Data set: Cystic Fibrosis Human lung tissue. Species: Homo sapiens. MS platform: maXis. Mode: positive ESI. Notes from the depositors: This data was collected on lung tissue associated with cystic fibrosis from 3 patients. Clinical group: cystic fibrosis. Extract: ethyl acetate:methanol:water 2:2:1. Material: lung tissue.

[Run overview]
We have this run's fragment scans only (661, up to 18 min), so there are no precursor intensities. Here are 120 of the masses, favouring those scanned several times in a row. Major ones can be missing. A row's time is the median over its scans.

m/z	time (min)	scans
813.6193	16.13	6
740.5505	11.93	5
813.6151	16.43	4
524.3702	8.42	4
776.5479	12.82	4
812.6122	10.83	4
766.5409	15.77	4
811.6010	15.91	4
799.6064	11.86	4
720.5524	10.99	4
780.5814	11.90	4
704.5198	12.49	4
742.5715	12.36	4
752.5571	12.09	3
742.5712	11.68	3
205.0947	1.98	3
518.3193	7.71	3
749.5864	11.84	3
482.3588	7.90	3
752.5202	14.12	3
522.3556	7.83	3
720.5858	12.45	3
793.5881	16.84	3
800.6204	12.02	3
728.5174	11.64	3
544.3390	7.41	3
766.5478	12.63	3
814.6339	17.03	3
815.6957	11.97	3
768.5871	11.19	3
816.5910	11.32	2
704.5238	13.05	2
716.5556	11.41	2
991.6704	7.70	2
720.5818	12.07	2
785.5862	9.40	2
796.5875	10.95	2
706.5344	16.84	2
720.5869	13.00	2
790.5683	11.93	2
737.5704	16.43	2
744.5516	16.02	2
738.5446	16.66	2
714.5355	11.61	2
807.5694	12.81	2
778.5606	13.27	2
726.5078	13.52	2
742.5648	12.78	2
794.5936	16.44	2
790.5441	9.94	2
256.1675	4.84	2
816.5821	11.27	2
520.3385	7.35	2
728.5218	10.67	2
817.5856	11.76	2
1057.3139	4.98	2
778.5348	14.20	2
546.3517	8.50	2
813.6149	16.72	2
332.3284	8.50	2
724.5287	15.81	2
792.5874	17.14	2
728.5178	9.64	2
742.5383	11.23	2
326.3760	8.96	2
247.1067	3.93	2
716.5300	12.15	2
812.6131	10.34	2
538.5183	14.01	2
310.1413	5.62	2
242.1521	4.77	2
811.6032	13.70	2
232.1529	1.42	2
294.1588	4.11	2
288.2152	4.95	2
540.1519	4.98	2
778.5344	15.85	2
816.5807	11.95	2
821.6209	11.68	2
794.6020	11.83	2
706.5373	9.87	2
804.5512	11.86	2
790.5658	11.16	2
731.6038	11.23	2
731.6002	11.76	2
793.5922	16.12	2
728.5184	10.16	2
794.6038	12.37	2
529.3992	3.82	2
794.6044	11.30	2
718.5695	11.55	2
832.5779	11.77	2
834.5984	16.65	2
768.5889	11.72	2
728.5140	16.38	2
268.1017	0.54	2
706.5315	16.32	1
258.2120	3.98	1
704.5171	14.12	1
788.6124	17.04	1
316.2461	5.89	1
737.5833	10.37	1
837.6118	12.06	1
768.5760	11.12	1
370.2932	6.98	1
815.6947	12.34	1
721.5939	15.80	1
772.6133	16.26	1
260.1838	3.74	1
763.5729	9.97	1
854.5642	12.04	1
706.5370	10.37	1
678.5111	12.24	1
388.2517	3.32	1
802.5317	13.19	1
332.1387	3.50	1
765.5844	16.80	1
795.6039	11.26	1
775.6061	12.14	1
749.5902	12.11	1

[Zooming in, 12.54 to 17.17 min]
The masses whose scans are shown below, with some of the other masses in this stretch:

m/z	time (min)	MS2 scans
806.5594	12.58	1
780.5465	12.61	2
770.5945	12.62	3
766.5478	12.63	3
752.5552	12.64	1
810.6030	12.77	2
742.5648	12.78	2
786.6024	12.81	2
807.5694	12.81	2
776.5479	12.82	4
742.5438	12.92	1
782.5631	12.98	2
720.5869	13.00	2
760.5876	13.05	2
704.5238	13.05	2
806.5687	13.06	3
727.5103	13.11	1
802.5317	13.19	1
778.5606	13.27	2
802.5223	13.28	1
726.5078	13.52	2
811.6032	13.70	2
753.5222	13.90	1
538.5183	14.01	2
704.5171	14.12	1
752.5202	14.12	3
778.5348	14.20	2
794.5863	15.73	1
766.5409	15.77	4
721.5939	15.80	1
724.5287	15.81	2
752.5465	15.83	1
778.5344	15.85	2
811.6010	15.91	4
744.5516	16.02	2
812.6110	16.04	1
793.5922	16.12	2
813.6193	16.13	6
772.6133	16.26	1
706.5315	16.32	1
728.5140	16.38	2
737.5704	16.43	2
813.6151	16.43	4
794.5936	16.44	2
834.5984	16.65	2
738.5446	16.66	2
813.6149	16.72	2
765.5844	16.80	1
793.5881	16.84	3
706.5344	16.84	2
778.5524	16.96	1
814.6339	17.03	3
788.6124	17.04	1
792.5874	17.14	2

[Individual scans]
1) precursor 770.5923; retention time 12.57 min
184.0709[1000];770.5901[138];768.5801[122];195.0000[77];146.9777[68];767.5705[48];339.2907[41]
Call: Tentative composition C44H83NO7P+. What was isolated is the M+2 isotope of that ion.

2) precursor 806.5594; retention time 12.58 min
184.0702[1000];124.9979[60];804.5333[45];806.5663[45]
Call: Tentative composition C46H81NO8P+. This scan alone may not settle the call.

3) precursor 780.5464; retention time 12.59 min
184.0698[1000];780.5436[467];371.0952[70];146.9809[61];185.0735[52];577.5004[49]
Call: Tentative composition C44H79NO8P+. This scan alone may not settle the call.

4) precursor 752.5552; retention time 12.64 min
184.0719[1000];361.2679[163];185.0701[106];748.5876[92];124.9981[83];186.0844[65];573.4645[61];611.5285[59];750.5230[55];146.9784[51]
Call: Tentative composition C43H79NO7P+. This scan alone may not settle the call.

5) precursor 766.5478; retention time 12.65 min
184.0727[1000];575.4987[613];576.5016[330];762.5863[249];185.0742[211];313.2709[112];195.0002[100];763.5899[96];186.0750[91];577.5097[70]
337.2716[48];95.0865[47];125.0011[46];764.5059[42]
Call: Tentative composition C40H81NO10P+. This scan alone may not settle the call.
Assigned peaks: 95.0865 = C7H11+; 313.2709 = C19H37O3+; 337.2716 = C21H37O3+

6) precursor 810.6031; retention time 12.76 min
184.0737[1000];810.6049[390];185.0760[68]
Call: C46H85NO8P+; most likely C46H84NO8P as [M+H]+. No structure assigned. Class: Glycerophospholipids.

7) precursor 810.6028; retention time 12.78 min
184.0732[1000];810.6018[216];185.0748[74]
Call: C46H85NO8P+; most likely C46H84NO8P as [M+H]+. No structure assigned.

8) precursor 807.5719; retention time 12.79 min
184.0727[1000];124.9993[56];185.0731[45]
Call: Probably PC 38:6, C46H80NO8P, as [M+H]+. What was isolated is the M+1 isotope of that ion.

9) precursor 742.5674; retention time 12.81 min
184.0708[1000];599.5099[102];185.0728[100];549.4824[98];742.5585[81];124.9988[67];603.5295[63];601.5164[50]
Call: Tentative composition C42H81NO7P+. This scan alone may not settle the call.
Assigned peaks: 601.5164 = C39H69O4+

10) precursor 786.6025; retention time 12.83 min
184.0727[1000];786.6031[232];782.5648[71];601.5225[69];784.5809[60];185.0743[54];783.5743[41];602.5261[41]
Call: Composition C44H85NO8P+; not identified further. Class: Glycerophospholipids.
Assigned peaks: 601.5225 = C39H69O4+; 786.6031 = C44H85NO8P+ precursor

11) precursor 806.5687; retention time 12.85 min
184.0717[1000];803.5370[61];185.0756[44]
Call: C46H81NO8P+; most likely C46H80NO8P as [M+H]+. No structure assigned. Class: Glycerophospholipids.

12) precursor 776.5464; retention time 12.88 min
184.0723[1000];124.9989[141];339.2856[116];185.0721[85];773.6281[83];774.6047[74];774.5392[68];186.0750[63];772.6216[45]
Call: Tentative composition C41H79NO10P+.
Assigned peaks: 339.2856 = C21H39O3+

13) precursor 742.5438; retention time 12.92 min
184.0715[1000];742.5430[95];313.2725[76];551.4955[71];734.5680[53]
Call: Tentative composition C41H77NO8P+. This scan alone may not settle the call.
Assigned peaks: 313.2725 = C19H37O3+; 742.5430 = C41H77NO8P+ precursor

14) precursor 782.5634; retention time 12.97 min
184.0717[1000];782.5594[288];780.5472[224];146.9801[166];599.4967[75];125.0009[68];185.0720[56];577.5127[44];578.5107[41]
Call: Composition C42H82NNaO8P+; not identified further. This ion alone may not settle the call.
Assigned peaks: 146.9801 = C2H5NaO4P+; 782.5594 = C42H82NNaO8P+ precursor

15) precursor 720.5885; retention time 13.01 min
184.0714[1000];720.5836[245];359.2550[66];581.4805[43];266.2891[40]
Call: ether phosphatidylcholine; PC O-32:0; C40H82NO7P; [M+H]+.
Assigned peaks: 359.2550 = C23H35O3+; 720.5836 = C40H83NO7P+ precursor

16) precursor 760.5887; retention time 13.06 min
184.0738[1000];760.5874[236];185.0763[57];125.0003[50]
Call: C42H83NO8P+; most likely C42H82NO8P as [M+H]+. No structure assigned. Class: Glycerophospholipids.

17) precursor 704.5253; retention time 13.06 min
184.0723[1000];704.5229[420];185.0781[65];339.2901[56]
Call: [M+H]+ of PC 30:1, C38H74NO8P.
Assigned peaks: 339.2901 = C21H39O3+; 704.5229 = C38H75NO8P+ precursor

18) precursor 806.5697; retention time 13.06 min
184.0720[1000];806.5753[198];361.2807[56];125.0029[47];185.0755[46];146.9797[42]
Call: Probably PC 38:6, C46H80NO8P, as [M+H]+.

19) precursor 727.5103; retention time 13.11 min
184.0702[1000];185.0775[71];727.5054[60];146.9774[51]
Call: Tentative composition C40H73NO8P+. What was isolated is the M+1 isotope of that ion.

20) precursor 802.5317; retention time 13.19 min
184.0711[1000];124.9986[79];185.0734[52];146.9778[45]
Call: Tentative composition C46H77NO8P+. This scan alone may not settle the call.

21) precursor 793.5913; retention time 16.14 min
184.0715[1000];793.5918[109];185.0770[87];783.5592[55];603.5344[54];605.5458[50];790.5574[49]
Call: A weak lead: PC O-38:6, C46H82NO7P, [M+H]+. What was isolated is the M+1 isotope of that ion.

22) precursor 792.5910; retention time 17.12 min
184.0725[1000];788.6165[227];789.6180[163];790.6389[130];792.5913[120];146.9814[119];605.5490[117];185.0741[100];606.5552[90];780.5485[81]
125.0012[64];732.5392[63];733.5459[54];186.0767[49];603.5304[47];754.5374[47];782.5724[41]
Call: C46H83NO7P+; most likely C46H82NO7P as [M+H]+. No structure assigned.
Assigned peaks: 605.5490 = C39H73O4+ loss of C7H10NO3P; 733.5459 = C44H78O6P+ loss of C2H5NO; 792.5913 = C46H83NO7P+ precursor

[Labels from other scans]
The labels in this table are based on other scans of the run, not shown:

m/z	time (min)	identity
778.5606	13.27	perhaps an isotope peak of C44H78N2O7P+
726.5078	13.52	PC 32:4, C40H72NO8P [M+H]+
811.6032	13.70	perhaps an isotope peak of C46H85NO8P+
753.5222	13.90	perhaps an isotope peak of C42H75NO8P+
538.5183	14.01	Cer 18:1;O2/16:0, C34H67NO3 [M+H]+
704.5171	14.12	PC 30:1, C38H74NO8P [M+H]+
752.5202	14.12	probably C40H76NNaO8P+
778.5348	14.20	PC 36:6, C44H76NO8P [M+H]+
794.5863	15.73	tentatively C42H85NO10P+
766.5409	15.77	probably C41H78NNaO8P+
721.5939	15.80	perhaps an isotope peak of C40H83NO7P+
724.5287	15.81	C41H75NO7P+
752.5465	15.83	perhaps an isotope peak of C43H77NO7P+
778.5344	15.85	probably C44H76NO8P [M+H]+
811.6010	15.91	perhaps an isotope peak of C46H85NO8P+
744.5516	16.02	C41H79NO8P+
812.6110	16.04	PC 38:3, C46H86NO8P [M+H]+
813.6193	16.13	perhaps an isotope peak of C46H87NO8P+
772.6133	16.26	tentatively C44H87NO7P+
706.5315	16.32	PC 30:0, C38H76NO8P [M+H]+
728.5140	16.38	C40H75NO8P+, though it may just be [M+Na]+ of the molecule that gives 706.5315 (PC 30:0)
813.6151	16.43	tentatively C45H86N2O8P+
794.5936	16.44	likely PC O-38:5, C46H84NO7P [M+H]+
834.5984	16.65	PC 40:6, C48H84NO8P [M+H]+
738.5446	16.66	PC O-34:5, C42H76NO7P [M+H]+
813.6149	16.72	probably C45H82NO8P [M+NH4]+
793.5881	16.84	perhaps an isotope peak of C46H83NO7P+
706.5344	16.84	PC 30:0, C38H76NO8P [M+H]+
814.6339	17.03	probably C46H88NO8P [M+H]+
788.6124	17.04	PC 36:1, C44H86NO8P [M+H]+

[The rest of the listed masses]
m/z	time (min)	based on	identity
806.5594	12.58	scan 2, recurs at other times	tentatively C46H81NO8P+ (perhaps background, or a peak's tail)
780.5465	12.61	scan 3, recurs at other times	tentatively C44H79NO8P+ (perhaps background, or a peak's tail)
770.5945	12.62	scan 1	perhaps an isotope peak of C44H83NO7P+
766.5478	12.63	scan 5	tentatively C40H81NO10P+
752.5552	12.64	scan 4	tentatively C43H79NO7P+
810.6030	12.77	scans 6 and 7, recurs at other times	probably C46H84NO8P [M+H]+ (perhaps background, or a peak's tail)
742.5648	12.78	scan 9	tentatively C42H81NO7P+
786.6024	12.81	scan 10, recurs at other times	C44H85NO8P+ (perhaps background, or a peak's tail)
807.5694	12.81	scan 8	perhaps an isotope peak of C46H81NO8P+
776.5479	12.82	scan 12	tentatively C41H79NO10P+
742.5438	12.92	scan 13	tentatively C41H77NO8P+
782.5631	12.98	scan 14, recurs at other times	probably C42H82NNaO8P+ (perhaps background, or a peak's tail)
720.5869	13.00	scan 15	PC O-32:0, C40H82NO7P [M+H]+
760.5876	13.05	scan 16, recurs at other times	probably C42H82NO8P [M+H]+ (perhaps background, or a peak's tail)
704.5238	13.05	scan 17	PC 30:1, C38H74NO8P [M+H]+
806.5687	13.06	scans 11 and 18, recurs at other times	likely PC 38:6, C46H80NO8P [M+H]+ (perhaps background, or a peak's tail)
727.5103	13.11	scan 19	perhaps an isotope peak of C40H73NO8P+
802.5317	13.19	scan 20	tentatively C46H77NO8P+
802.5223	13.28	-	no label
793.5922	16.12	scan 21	perhaps an isotope peak of C46H83NO7P+
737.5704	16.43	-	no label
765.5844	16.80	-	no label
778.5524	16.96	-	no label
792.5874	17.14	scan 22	probably C46H82NO7P [M+H]+